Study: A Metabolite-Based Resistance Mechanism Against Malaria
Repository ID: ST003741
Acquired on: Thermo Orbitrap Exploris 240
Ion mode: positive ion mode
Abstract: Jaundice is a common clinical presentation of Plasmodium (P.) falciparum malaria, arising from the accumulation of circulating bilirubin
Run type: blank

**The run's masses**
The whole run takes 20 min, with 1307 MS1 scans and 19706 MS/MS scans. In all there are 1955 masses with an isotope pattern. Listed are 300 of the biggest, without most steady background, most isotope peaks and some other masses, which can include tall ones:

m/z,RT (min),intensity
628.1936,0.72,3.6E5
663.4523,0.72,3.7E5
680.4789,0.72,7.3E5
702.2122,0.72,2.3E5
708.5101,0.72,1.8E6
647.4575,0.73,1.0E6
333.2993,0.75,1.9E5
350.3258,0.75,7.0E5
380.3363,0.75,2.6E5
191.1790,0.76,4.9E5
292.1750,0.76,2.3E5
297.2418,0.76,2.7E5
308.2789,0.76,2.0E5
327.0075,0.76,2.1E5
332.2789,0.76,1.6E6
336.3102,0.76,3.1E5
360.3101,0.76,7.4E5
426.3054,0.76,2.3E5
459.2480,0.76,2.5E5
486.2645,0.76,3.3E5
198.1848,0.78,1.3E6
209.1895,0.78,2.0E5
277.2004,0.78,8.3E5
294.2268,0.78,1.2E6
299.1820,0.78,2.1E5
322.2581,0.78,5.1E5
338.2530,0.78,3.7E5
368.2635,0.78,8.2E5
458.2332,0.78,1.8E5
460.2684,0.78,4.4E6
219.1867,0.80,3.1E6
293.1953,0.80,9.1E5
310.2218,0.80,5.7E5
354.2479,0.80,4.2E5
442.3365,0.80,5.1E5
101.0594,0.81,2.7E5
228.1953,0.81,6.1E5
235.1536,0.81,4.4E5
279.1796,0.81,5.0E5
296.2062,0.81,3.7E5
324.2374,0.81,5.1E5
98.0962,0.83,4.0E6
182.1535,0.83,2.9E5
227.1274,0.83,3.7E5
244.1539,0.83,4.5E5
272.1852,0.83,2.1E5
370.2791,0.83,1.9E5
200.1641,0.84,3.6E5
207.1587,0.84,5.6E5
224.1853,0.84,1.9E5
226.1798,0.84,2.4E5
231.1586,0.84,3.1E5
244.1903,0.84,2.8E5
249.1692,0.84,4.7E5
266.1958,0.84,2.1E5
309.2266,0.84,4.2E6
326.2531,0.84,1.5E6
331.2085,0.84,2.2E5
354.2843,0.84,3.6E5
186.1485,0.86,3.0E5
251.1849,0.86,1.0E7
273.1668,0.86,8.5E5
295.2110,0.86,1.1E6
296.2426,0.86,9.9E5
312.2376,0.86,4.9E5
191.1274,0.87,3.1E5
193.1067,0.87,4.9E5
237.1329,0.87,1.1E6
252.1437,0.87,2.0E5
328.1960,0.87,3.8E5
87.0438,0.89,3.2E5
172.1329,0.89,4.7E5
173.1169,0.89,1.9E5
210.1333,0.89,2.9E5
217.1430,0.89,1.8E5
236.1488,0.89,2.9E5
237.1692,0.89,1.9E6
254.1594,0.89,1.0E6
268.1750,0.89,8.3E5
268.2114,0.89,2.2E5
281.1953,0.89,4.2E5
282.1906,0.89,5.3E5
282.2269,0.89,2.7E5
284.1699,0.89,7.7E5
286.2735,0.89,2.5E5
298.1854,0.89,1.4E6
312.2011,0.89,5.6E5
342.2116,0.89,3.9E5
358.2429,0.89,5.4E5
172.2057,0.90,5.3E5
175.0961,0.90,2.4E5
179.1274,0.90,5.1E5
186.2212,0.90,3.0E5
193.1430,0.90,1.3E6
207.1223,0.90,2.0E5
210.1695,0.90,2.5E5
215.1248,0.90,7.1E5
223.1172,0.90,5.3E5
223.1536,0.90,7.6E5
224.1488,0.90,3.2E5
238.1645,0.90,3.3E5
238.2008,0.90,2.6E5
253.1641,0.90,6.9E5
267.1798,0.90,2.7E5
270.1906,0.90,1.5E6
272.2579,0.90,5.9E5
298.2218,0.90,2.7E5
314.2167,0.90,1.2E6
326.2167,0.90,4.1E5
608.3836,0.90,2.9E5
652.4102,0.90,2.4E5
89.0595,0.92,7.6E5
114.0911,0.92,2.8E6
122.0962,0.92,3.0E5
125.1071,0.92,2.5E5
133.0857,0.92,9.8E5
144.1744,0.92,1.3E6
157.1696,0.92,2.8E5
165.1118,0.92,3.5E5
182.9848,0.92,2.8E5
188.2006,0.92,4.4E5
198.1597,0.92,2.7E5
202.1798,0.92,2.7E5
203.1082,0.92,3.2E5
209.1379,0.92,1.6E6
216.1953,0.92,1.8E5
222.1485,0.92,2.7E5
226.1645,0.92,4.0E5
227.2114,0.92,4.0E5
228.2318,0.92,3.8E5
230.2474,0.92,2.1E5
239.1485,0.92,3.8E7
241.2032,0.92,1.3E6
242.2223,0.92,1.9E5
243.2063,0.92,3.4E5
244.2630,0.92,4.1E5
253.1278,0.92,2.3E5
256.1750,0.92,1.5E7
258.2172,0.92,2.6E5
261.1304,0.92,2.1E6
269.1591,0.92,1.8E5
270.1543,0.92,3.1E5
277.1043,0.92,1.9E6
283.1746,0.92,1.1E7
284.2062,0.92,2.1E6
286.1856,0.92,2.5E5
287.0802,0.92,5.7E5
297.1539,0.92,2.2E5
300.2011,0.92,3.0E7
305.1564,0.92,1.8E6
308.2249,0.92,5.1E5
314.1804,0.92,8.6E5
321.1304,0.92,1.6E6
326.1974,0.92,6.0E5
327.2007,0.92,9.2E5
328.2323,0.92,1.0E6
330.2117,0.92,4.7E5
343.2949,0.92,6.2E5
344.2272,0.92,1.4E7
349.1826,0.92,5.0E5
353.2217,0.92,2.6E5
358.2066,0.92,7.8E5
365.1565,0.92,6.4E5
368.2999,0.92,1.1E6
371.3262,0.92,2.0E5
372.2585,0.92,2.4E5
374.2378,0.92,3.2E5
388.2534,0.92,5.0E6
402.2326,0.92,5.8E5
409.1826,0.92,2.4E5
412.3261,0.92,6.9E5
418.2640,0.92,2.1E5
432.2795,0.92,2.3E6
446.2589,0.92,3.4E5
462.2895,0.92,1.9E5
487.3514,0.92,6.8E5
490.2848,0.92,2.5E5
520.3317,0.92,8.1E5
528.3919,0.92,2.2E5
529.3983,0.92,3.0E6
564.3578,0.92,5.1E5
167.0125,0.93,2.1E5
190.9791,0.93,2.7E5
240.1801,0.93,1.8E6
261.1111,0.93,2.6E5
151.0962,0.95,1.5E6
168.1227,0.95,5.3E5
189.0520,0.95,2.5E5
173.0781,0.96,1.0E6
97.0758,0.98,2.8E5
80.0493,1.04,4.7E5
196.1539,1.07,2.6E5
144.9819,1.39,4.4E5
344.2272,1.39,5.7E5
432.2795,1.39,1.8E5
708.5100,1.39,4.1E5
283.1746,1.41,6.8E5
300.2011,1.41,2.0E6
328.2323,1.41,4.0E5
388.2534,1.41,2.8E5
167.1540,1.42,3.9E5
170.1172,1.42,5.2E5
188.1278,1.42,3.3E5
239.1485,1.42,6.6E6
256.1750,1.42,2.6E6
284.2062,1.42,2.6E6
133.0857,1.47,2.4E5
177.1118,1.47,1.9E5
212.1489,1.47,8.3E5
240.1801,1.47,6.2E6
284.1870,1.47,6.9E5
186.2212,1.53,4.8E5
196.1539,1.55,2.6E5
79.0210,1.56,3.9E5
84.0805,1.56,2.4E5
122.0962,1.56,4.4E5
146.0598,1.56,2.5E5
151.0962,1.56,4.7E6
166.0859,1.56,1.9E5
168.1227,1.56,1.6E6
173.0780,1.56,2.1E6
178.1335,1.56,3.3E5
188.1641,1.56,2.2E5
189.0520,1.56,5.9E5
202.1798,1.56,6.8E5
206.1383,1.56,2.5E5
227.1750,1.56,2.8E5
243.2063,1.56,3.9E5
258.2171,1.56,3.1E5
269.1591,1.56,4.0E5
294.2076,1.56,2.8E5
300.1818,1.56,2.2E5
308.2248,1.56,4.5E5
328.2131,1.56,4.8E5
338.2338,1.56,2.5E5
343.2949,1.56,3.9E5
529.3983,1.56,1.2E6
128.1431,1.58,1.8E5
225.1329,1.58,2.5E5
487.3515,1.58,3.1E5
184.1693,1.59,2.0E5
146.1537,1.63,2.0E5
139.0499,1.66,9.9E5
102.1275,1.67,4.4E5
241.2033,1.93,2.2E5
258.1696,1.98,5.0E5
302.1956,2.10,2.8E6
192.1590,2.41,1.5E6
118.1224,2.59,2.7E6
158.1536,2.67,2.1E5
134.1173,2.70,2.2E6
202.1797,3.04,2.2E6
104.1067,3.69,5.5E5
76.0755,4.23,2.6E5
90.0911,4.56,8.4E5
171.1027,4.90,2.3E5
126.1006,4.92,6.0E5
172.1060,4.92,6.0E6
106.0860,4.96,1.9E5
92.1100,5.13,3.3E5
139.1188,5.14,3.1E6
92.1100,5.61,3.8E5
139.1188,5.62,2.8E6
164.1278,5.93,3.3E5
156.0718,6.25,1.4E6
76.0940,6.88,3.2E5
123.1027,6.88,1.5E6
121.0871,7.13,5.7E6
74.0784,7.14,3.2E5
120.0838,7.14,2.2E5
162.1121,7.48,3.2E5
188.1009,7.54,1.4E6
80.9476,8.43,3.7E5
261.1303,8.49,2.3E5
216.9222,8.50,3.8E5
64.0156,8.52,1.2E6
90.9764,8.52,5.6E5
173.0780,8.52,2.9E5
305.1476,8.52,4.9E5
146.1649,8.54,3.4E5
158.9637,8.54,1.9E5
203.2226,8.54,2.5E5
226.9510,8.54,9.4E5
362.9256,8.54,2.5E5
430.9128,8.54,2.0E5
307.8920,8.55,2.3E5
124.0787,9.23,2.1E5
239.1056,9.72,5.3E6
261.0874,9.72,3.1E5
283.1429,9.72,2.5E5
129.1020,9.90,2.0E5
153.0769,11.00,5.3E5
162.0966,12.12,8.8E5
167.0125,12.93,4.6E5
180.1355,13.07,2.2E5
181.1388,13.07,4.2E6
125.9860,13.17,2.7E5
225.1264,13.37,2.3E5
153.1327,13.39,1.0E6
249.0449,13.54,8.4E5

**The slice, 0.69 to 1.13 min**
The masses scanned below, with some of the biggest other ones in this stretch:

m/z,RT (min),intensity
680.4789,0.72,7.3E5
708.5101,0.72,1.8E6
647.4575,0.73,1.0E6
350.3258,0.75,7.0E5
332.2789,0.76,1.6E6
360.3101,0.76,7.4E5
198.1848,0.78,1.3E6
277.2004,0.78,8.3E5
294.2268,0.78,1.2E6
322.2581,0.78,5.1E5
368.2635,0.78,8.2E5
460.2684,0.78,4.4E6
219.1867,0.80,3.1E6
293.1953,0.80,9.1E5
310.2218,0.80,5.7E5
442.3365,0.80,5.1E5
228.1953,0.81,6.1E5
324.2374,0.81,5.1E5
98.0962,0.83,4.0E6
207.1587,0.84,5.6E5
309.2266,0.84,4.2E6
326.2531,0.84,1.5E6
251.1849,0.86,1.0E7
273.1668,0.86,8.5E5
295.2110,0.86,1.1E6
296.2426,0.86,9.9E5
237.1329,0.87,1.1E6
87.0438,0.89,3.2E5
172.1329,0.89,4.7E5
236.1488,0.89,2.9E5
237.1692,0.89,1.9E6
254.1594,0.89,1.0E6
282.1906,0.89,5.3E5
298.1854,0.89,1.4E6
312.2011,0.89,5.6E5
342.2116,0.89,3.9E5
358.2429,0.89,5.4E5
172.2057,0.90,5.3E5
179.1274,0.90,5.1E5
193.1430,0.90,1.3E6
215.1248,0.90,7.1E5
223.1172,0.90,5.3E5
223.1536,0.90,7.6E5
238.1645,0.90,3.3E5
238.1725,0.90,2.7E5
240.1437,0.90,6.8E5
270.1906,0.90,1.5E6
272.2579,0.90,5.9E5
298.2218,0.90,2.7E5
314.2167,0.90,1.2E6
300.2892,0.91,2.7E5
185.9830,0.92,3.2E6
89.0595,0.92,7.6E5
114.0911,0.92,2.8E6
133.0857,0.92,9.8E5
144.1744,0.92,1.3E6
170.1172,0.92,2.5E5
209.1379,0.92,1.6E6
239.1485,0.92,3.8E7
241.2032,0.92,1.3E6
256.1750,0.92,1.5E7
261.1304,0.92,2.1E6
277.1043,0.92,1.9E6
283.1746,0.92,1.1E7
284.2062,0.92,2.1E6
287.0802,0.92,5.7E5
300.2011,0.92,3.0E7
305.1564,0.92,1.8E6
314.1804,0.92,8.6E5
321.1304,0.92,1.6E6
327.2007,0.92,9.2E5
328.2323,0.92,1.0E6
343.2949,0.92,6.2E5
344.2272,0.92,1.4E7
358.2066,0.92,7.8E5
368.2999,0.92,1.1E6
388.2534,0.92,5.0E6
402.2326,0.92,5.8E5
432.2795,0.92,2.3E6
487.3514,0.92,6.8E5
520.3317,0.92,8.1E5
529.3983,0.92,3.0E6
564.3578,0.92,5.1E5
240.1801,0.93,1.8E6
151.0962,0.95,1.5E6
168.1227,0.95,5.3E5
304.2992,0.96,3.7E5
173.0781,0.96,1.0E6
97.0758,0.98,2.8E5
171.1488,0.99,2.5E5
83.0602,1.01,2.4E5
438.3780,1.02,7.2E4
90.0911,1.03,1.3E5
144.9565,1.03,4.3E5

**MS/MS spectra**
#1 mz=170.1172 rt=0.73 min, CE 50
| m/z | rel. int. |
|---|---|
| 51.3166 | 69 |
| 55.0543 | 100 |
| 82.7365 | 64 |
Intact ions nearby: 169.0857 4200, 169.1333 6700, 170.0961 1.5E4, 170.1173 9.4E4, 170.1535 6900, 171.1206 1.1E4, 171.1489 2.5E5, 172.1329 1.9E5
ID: Composition C9H16NO2+; not identified further. This scan alone may not settle the call.

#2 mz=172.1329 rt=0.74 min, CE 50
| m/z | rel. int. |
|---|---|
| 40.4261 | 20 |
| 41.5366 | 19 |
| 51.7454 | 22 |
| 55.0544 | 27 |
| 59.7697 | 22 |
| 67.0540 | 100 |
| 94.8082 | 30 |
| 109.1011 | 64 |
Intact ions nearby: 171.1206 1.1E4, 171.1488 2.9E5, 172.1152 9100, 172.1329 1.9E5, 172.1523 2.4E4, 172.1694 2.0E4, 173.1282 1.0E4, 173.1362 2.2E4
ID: Composition C9H18NO2+; not identified further. (p = 1.00)

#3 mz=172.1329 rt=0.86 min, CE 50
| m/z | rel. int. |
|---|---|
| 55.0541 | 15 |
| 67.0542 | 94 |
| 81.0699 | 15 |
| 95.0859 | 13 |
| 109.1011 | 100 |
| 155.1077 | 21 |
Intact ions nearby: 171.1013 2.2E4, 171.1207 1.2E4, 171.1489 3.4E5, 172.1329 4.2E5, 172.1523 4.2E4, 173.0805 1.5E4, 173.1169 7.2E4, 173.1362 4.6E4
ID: Composition C9H18NO2+; not identified further. (p = 1.00)

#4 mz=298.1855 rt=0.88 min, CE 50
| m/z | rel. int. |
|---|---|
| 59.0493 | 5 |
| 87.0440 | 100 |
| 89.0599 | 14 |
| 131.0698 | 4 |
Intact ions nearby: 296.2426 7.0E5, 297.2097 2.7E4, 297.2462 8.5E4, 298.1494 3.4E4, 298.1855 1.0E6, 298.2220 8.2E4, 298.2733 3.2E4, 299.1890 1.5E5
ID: Assigned ions: 89.0599 C4H9O2+, 87.0440 C4H7O2+, 59.0493 C3H7O+. Likely formula C12H24O7 ([M+NH4]+, ion C12H28NO7+). (p = 0.99)

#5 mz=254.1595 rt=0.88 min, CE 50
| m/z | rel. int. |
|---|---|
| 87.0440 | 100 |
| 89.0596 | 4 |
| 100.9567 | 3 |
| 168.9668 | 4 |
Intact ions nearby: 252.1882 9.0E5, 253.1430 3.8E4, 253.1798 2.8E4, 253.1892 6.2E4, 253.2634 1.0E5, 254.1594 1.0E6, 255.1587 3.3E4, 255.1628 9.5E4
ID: Composition C10H24NO6+; not identified further. (p = 0.94)

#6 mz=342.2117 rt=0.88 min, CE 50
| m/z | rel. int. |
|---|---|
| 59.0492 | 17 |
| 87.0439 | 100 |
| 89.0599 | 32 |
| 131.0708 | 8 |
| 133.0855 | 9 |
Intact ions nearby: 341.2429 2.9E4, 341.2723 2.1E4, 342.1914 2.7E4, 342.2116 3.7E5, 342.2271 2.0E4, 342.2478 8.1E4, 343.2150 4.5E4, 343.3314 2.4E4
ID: Composition C14H32NO8+; not identified further. (p = 0.93) Likely class: Organooxygen compounds.

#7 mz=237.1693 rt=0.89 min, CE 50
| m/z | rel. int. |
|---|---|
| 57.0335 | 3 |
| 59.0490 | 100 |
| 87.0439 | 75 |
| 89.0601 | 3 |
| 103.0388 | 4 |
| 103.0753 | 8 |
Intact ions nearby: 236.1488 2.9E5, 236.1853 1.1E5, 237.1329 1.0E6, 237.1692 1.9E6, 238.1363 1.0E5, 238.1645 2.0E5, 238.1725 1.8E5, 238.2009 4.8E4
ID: Likely formula C11H24O5 ([M+H]+, ion C11H25O5+). (p = 0.97). Likely class: Organooxygen compounds.
Candidates for C11H24O5 [M+H]+, with the chance of each: 1,1-diethoxy-2-[2-(2-methoxyethoxy)ethoxy]ethane, CCOC(COCCOCCOC)OCC: 36% | other: 64%

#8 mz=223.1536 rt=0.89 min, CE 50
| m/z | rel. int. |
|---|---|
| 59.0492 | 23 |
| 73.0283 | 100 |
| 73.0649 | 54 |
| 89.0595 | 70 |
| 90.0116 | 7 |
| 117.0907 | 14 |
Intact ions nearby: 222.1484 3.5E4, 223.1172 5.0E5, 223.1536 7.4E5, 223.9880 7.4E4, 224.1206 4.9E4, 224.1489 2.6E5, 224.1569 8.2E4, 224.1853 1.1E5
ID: Likely formula C10H22O5 ([M+H]+, ion C10H23O5+). (p = 1.00). Likely class: Organooxygen compounds.
Candidates for C10H22O5 [M+H]+, with the chance of each: 3,6,9,12-Tetraoxatetradecan-1-ol, CCOCCOCCOCCOCCO: 22% | other: 78%

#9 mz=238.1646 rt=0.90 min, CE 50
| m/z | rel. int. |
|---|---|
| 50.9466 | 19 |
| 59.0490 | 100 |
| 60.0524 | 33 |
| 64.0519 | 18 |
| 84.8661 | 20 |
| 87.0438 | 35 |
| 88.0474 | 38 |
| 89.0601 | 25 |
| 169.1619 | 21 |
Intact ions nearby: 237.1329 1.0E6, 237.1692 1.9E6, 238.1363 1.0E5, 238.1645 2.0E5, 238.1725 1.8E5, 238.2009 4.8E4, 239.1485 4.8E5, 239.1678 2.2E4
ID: Tentative composition C10H24NO5+. (p = 0.72) The spectrum may be mixed.

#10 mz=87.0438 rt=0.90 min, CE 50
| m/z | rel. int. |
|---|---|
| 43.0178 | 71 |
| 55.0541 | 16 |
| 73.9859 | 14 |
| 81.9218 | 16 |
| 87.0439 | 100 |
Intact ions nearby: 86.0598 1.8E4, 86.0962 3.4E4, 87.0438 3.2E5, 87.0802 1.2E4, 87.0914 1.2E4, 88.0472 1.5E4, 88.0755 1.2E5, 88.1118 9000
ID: Comes out with scan 4, whose fragments include this mass, so it may be a piece broken off in the ion source. Going by this scan only: Composition C4H7O2+; not identified further. (p = 0.98).
Candidates for C4H6O2 [M+H]+, with the chance of each: Vinyl acetate, C=COC(C)=O: 13% | other: 87%

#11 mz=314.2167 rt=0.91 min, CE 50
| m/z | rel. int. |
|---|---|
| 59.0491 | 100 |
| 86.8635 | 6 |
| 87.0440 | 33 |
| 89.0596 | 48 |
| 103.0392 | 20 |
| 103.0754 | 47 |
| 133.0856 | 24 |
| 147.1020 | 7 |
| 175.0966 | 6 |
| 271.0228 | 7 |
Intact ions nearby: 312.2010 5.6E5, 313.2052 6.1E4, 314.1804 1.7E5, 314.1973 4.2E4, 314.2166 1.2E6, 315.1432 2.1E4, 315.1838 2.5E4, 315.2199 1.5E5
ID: Fragment formulas: 133.0856 C6H13O3+, 103.0754 C5H11O2+, 103.0392 C4H7O3+, 89.0596 C4H9O2+, 87.0440 C4H7O2+, 59.0491 C3H7O+. Likely formula C13H28O7 ([M+NH4]+, ion C13H32NO7+). (p = 0.97).
Candidates for C13H28O7 [M+NH4]+, with the chance of each: hexaethylene glycol monomethyl ether, COCCOCCOCCOCCOCCOCCO: 43% | COCCOCCOCCOCCOCC(OC)OC (in silico): 5% | other: 52%

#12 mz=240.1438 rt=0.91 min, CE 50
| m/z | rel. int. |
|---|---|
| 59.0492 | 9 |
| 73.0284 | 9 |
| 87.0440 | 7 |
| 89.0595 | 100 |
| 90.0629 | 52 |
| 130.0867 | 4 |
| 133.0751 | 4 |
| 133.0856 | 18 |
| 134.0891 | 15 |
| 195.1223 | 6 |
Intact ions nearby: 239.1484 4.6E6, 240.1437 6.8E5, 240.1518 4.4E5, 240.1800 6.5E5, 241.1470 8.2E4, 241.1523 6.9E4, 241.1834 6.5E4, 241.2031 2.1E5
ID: Likely formula C9H18O6 ([M+NH4]+, ion C9H22NO6+). (p = 0.94).
Candidates for C9H18O6 [M+NH4]+, with the chance of each: 2-[2-[2-(2-hydroxyethoxy)ethoxy]ethoxy]ethyl formate, O=COCCOCCOCCOCCO: 39% | other: 61%

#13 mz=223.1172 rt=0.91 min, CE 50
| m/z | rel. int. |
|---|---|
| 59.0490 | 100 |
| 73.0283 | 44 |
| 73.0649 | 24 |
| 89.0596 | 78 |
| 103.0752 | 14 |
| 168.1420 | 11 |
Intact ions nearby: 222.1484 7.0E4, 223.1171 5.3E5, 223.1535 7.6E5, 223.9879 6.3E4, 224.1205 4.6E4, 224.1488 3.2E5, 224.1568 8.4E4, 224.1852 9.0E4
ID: Composition C9H19O6+; not identified further. (p = 0.96)

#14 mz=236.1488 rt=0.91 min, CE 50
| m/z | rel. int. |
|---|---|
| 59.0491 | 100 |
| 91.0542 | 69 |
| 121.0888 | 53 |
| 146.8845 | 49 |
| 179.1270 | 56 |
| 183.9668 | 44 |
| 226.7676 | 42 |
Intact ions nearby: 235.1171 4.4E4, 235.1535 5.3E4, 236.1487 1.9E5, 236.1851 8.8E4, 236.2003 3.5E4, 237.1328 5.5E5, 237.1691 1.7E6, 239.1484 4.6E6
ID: Composition C10H22NO5+; not identified further. This ion alone may not settle the call. (p = 0.91)

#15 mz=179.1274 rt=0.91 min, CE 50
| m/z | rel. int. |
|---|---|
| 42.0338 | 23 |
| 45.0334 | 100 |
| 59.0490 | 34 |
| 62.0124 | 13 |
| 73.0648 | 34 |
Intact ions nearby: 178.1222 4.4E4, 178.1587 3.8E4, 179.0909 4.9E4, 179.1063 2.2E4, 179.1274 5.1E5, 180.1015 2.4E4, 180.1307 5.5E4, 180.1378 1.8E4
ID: Likely formula C8H18O4 ([M+H]+, ion C8H19O4+). (p = 1.00). Likely class: Organooxygen compounds.
Candidates for C8H18O4 [M+H]+, with the chance of each: 2-[2-(2-Ethoxyethoxy)ethoxy]ethanol, CCOCCOCCOCCO: 13% | 2-[2-(3-methoxypropoxy)ethoxy]ethanol, COCCCOCCOCCO (in silico): 3% | other: 84%

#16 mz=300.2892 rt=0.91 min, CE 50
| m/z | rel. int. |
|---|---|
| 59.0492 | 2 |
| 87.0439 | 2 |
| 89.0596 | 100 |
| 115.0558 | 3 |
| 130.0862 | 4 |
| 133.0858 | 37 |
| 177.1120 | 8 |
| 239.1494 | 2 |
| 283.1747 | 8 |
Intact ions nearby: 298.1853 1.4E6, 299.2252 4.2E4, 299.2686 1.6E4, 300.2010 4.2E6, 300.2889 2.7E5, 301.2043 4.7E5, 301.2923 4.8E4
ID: Composition C18H38NO2+; not identified further. (p = 1.00)

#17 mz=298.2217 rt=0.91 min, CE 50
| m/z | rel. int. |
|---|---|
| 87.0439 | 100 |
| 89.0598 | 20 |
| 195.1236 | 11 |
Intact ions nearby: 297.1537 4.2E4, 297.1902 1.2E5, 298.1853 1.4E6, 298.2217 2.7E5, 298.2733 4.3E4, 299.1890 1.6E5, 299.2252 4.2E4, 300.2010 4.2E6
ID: Composition C13H32NO6+; not identified further. This ion alone may not settle the call. (p = 0.95)

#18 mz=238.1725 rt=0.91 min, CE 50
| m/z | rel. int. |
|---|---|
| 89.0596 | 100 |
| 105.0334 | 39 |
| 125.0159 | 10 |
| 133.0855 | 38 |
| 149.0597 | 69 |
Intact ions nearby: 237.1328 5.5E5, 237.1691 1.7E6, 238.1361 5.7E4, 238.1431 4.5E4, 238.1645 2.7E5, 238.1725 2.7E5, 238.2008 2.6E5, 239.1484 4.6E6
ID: Composition C11H25O5+; not identified further. What was isolated is the M+1 isotope of that ion. (p = 0.92) The spectrum may be mixed.

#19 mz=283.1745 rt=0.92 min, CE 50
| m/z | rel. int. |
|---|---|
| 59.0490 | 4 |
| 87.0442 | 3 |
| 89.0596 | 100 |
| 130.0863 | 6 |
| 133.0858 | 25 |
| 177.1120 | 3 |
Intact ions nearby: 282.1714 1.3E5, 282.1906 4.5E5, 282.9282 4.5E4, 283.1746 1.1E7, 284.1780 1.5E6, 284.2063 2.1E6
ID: [M+H]+ of C12H26O7, probably Hexaethylene glycol, OCCOCCOCCOCCOCCOCCO. (p = 0.82). Likely class: Organooxygen compounds.
Candidates for C12H26O7 [M+H]+, with the chance of each: Hexaethylene glycol, OCCOCCOCCOCCOCCOCCO: 82% | other: 18%

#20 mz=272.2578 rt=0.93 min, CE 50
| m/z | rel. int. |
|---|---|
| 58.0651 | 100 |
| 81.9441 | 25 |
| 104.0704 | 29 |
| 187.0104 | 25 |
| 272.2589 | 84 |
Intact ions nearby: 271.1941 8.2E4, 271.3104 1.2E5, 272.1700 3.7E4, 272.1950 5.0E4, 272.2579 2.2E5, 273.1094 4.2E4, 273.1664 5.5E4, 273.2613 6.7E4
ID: Composition C16H34NO2+; not identified further. (p = 1.00).
Candidates for C16H33NO2 [M+H]+, with the chance of each: 2-(Dodecyldimethylammonio)acetate, CCCCCCCCCCCC[N+](C)(C)CC(=O)[O-]: 30% | other: 70%

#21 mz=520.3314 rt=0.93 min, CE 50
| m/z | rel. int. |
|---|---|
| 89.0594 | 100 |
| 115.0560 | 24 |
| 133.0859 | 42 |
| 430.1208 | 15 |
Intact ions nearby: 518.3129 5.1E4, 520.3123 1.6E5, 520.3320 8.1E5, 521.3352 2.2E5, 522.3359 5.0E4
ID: C22H46O12, seen as [M+NH4]+; assigned to undecaethylene glycol, OCCOCCOCCOCCOCCOCCOCCOCCOCCOCCOCCO. (p = 1.00).
Candidates for C22H46O12 [M+NH4]+, with the chance of each: undecaethylene glycol, OCCOCCOCCOCCOCCOCCOCCOCCOCCOCCOCCO: 100% | other: 0%

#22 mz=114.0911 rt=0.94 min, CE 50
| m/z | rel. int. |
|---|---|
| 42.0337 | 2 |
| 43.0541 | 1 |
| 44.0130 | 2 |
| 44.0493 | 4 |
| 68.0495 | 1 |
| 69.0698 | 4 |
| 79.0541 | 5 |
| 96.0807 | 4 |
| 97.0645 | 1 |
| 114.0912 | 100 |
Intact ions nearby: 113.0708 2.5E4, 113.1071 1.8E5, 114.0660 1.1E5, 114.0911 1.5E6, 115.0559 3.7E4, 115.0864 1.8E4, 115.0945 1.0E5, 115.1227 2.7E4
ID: Composition C6H12NO+; not identified further. (p = 1.00)

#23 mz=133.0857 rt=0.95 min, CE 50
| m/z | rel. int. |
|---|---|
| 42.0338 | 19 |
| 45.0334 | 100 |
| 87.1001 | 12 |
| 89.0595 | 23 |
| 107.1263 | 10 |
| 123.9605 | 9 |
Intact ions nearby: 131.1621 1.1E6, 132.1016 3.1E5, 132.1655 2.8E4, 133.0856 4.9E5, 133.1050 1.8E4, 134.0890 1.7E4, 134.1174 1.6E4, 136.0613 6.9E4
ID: Elutes with scan 19, which has this ion among its fragments, so it may be a piece broken off in the ion source. Going by this scan only: Composition C6H13O3+; not identified further. May be an in-source fragment. (p = 1.00)

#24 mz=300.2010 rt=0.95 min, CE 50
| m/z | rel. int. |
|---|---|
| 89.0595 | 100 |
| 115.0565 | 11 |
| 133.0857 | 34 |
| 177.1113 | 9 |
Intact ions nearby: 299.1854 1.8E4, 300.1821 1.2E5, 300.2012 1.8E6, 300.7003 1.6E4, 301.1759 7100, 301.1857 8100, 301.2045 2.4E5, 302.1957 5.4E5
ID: Comes out with scan 19, and the two masses fit one molecule, C12H26O7, as [M+H]+ there and [M+NH4]+ here. C12H26O7, seen as [M+NH4]+; assigned to Hexaethylene glycol, OCCOCCOCCOCCOCCOCCO. (p = 0.92). Likely class: Organooxygen compounds.
Candidates for C12H26O7 [M+NH4]+, with the chance of each: Hexaethylene glycol, OCCOCCOCCOCCOCCOCCO: 92% | other: 8%

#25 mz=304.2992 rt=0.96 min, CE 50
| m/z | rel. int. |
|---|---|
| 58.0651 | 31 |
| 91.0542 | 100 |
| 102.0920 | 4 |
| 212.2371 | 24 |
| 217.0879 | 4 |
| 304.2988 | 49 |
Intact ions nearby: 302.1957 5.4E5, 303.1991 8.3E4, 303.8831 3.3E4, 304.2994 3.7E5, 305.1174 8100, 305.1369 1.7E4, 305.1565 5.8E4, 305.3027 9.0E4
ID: Benzododecinium, CCCCCCCCCCCC[N+](C)(C)Cc1ccccc1 or a close isomer (C21H38N, [M]+). (p = 0.97) Likely class: Benzene and substituted derivatives.

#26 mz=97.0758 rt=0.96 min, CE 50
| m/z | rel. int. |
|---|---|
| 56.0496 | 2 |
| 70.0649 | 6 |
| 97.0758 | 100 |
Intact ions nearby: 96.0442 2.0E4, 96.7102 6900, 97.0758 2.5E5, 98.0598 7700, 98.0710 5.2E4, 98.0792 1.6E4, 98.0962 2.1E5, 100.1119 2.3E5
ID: Composition C5H9N2+; not identified further. (p = 1.00)

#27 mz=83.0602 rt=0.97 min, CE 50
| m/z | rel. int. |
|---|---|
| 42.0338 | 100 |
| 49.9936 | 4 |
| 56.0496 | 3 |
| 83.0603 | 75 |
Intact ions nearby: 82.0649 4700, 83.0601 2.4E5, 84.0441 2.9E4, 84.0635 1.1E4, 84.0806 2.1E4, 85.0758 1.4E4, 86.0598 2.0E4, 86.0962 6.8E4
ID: Composition C4H7N2+; not identified further. (p = 0.97)

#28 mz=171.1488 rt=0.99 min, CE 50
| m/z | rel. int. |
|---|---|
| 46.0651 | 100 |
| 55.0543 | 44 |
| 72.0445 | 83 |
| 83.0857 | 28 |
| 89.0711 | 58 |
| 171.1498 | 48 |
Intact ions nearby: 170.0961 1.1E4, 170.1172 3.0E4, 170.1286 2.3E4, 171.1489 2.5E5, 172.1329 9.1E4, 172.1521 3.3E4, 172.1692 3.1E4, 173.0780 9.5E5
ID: Fragments: 89.0711 C3H9N2O+, 83.0857 C6H11+, 72.0445 C3H6NO+, 55.0543 C4H7+, 46.0651 C2H8N+. C9H18N2O, seen as [M+H]+; assigned to 3-Cyclohexyl-1,1-dimethylurea, CN(C)C(=O)NC1CCCCC1. (p = 0.92). Likely class: Organic carbonic acids and derivatives.
Candidates for C9H18N2O [M+H]+, with the chance of each: 3-Cyclohexyl-1,1-dimethylurea, CN(C)C(=O)NC1CCCCC1: 92% | other: 8%

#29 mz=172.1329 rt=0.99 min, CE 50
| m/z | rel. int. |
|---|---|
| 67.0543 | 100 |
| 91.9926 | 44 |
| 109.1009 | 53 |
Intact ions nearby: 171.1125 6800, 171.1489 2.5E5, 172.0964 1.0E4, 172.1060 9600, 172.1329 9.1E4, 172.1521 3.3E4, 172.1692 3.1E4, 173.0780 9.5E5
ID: Composition C9H18NO2+; not identified further. (p = 0.99)

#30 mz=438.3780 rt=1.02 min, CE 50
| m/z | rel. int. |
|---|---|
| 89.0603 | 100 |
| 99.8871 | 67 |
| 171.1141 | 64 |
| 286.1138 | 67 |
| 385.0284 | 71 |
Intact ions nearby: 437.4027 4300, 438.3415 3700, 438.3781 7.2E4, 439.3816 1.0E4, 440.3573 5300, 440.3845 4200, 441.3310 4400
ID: Composition C23H52NO6+; not identified further. This scan alone may not settle the call. Some main peaks are unassigned, so the spectrum may be mixed.

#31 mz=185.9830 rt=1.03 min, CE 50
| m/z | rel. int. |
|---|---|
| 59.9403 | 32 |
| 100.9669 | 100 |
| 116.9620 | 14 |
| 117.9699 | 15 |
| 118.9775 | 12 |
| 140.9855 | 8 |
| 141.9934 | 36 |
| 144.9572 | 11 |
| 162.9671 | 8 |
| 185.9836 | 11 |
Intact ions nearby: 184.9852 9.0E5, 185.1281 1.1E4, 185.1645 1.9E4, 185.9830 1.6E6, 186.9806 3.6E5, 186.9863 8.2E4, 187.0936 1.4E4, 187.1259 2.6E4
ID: Likely inorganic or metal-containing ion. (p = 0.80)

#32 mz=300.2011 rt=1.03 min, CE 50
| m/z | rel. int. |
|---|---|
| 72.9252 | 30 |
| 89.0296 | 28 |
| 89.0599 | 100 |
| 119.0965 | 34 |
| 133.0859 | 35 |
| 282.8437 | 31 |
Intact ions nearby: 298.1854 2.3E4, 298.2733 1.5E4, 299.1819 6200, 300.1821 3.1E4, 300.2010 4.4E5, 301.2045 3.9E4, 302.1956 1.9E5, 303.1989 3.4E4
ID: Elutes with scan 19, and together they fit one molecule, C12H26O7, as [M+H]+ there and [M+NH4]+ here. [M+NH4]+ of C12H26O7; best candidate, uncertain: Hexaethylene glycol, OCCOCCOCCOCCOCCOCCO. (p = 0.56).
Candidates for C12H26O7 [M+NH4]+, with the chance of each: Hexaethylene glycol, OCCOCCOCCOCCOCCOCCO: 56% | other: 44%

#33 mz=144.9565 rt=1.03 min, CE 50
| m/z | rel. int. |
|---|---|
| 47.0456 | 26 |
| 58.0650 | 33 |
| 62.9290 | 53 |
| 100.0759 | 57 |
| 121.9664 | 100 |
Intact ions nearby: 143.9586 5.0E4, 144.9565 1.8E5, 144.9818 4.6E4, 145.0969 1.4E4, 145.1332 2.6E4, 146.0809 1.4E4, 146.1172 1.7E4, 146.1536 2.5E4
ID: Likely inorganic or metal-containing ion. (p = 0.80)

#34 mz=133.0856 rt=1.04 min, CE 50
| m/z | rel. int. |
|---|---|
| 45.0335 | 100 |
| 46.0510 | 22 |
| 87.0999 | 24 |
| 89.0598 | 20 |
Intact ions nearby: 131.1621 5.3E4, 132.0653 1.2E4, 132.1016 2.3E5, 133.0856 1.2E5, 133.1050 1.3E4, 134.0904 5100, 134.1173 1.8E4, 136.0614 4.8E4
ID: Elutes with scan 19, which has this ion among its fragments, so it may be a piece broken off in the ion source. Without that clue: Peaks explained: 89.0598 C4H9O2+, 45.0335 C2H5O+. Composition C6H13O3+; not identified further. (p = 1.00).
Candidates for C6H12O3 [M+H]+, with the chance of each: 9-Crown-3, C1COCCOCCO1: 25% | Paraldehyde, CC1OC(C)OC(C)O1: 17% | other: 58%

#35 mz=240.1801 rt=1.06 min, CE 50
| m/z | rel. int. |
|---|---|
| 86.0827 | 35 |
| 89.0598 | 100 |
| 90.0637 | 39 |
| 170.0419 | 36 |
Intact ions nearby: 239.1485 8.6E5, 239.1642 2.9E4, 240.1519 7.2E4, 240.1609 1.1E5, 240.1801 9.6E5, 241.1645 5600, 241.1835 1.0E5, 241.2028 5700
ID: Composition C10H26NO5+; not identified further. This scan alone may not settle the call. Some main peaks are unassigned, so the spectrum may be mixed.

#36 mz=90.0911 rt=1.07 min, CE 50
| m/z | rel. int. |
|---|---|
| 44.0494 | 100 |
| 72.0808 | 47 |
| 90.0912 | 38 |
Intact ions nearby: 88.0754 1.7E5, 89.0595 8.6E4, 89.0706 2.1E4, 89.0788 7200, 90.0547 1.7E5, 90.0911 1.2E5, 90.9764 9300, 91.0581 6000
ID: Likely formula C4H11NO ([M+H]+, ion C4H12NO+). (p = 0.99). Likely class: Organonitrogen compounds.
Candidates for C4H11NO [M+H]+, with the chance of each: 2-(ethylamino)ethanol, CCNCCO: 27% | Dimethylethanolamine, CN(C)CCO: 25% | 3-(methylamino)propan-1-ol, CNCCCO: 5% | other: 43%

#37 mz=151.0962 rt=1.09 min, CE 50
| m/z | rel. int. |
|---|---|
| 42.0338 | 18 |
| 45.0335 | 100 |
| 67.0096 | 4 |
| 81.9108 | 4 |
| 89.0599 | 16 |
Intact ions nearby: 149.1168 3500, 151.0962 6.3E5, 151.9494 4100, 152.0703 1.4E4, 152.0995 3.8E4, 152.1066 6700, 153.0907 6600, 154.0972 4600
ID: Peaks explained: 89.0599 C4H9O2+, 45.0335 C2H5O+. [M+H]+ of C6H14O4; best candidate, uncertain: Triethylene glycol, OCCOCCOCCO. (p = 0.55). Likely class: Organooxygen compounds.
Candidates for C6H14O4 [M+H]+, with the chance of each: Triethylene glycol, OCCOCCOCCO: 55% | other: 45%

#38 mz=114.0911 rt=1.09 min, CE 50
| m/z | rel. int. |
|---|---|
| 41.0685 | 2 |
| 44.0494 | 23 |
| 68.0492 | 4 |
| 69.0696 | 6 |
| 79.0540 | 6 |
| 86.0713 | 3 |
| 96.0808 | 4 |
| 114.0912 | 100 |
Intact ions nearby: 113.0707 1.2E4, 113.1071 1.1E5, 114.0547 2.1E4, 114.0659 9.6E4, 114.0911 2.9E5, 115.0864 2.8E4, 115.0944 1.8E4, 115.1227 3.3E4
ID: Composition C6H12NO+; not identified further. (p = 1.00)

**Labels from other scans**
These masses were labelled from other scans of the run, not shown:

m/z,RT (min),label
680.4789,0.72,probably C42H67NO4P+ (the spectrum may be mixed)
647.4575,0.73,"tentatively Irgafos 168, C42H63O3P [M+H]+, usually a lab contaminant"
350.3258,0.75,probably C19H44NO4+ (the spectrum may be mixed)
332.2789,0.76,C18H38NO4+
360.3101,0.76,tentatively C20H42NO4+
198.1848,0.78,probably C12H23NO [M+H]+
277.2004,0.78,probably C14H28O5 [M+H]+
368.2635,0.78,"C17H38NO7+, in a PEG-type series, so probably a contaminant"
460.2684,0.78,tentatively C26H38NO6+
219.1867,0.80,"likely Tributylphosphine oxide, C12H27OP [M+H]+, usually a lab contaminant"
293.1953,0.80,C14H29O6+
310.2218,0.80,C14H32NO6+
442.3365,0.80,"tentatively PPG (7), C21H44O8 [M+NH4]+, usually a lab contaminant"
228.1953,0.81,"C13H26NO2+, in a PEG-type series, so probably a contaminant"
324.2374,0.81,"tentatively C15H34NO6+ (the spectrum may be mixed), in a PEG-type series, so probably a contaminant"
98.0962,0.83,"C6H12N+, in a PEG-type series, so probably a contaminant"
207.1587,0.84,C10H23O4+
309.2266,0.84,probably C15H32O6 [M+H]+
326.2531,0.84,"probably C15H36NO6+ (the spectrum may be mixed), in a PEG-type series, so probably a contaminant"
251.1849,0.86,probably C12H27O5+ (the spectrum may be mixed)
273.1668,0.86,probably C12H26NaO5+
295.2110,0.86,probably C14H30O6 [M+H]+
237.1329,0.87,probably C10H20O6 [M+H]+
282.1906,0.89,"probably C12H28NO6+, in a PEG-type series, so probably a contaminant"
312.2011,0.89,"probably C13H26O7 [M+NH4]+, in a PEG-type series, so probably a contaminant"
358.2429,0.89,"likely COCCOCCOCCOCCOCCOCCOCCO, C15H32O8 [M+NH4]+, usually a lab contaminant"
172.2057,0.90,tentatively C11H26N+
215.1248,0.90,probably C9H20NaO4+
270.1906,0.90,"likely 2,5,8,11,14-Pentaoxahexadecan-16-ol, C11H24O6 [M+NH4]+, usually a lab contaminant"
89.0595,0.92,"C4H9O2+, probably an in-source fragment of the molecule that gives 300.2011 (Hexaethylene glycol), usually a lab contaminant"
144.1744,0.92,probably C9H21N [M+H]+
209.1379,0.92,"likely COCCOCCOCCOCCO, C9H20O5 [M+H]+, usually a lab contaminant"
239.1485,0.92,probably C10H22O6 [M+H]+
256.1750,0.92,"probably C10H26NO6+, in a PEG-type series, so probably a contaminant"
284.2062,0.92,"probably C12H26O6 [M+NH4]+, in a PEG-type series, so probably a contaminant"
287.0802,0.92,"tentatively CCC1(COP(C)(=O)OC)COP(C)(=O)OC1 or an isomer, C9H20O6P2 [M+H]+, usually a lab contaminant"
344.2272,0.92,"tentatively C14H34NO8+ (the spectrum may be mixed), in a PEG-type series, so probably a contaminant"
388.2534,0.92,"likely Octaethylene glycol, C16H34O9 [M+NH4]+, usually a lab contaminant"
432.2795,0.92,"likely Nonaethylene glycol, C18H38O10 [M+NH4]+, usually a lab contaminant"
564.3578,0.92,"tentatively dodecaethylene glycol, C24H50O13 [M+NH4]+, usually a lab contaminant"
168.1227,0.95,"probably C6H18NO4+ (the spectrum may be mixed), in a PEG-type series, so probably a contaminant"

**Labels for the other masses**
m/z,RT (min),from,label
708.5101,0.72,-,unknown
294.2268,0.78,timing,probably [M+NH4]+ of the molecule that gives 277.2004 (C14H28O5)
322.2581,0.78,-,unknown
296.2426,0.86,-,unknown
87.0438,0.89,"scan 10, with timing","C4H7O2+, probably an in-source fragment of the molecule that gives 298.1854 (C12H24O7), in a PEG-type series, so probably a contaminant"
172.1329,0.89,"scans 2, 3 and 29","C9H18NO2+, in a PEG-type series, so probably a contaminant"
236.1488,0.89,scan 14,probably C10H22NO5+
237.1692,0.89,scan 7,probably C11H24O5 [M+H]+
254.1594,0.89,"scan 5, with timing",probably [M+NH4]+ of the molecule that gives 237.1329 (C10H20O6)
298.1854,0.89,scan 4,"probably C12H24O7 [M+NH4]+, in a PEG-type series, so probably a contaminant"
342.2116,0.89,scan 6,"C14H32NO8+, in a PEG-type series, so probably a contaminant"
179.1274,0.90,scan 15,probably C8H18O4 [M+H]+
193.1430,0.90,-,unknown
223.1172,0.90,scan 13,C9H19O6+
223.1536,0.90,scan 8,probably C10H22O5 [M+H]+
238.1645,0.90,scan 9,"tentatively C10H24NO5+ (the spectrum may be mixed), in a PEG-type series, so probably a contaminant"
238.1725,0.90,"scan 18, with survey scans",probably an isotope peak of 237.1692
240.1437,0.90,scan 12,probably C9H18O6 [M+NH4]+
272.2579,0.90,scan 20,C16H34NO2+
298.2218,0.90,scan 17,"probably C13H32NO6+, in a PEG-type series, so probably a contaminant"
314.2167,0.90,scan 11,"probably C13H28O7 [M+NH4]+, in a PEG-type series, so probably a contaminant"
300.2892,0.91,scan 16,C18H38NO2+
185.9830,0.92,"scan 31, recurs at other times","probably an inorganic or metal-containing ion (perhaps background, or a peak's tail)"
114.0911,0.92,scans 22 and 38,"C6H12NO+, in a PEG-type series, so probably a contaminant"
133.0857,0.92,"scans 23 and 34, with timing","C6H13O3+, probably an in-source fragment of the molecule that gives 300.2011 (Hexaethylene glycol), usually a lab contaminant"
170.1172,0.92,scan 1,probably C9H16NO2+
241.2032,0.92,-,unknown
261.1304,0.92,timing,probably [M+Na]+ of the molecule that gives 239.1485 (C10H22O6)
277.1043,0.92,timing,probably [M+K]+ of the molecule that gives 239.1485 (C10H22O6)
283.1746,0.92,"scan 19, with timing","probably [M+H]+ of the molecule that gives 300.2011 (Hexaethylene glycol), usually a lab contaminant"
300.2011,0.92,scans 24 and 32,"Hexaethylene glycol, C12H26O7 [M+NH4]+, usually a lab contaminant"
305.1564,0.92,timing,"probably [M+Na]+ of the molecule that gives 300.2011 (Hexaethylene glycol), usually a lab contaminant"
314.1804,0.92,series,"probably an ethoxylated polymer, one of a series 44.026 Da apart in neutral mass"
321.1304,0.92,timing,"probably [M+K]+ of the molecule that gives 300.2011 (Hexaethylene glycol), usually a lab contaminant"
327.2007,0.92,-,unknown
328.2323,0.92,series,"probably an ethoxylated polymer, one of a series 44.026 Da apart in neutral mass"
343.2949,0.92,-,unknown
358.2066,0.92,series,"probably an ethoxylated polymer, one of a series 44.026 Da apart in neutral mass"
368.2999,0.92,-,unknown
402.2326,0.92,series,"probably an ethoxylated polymer, one of a series 44.026 Da apart in neutral mass"
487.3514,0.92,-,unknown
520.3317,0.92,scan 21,"undecaethylene glycol, C22H46O12 [M+NH4]+, usually a lab contaminant"
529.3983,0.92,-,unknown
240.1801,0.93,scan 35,"probably C10H26NO5+ (the spectrum may be mixed), in a PEG-type series, so probably a contaminant"
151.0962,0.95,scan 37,"tentatively Triethylene glycol, C6H14O4 [M+H]+, usually a lab contaminant"
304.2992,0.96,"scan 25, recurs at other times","Benzododecinium or an isomer, C21H38N [M]+, usually a lab contaminant (perhaps background, or a peak's tail)"
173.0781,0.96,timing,"probably [M+Na]+ of the molecule that gives 151.0962 (tentatively Triethylene glycol), usually a lab contaminant"
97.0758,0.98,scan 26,C5H9N2+
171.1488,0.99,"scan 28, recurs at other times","3-Cyclohexyl-1,1-dimethylurea, C9H18N2O [M+H]+ (perhaps background, or a peak's tail)"
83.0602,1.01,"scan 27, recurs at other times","C4H7N2+ (perhaps background, or a peak's tail)"
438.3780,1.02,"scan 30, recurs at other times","probably C23H52NO6+ (the spectrum may be mixed) (perhaps background, or a peak's tail)"
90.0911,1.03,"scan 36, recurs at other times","probably C4H11NO [M+H]+ (perhaps background, or a peak's tail)"
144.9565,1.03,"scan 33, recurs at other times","probably an inorganic or metal-containing ion (perhaps background, or a peak's tail)"

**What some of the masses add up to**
- At 0.78 min, 2 masses probably come from one molecule, C14H28O5: 277.2004 [M+H]+ and 294.2268 [M+NH4]+.
- At 0.87 min, 2 masses probably come from one molecule, C10H20O6: 237.1329 [M+H]+ and 254.1594 [M+NH4]+.
- At 0.89 min, 2 masses probably come from one molecule, C12H24O7, in a PEG-type series, so probably a contaminant: 298.1854 [M+NH4]+ and 87.0438 fragment.
- At 0.92 min, 6 masses probably come from one molecule, Hexaethylene glycol (C12H26O7), usually a lab contaminant: 300.2011 [M+NH4]+, 283.1746 [M+H]+, 305.1564 [M+Na]+, 321.1304 [M+K]+, 89.0595 fragment and 133.0857 fragment.
- At 0.92 min, 3 masses probably come from one molecule, C10H22O6: 239.1485 [M+H]+, 261.1304 [M+Na]+ and 277.1043 [M+K]+.
- At 0.95 min, 2 masses probably come from one molecule, tentatively Triethylene glycol (C6H14O4), usually a lab contaminant: 151.0962 [M+H]+ and 173.0781 [M+Na]+.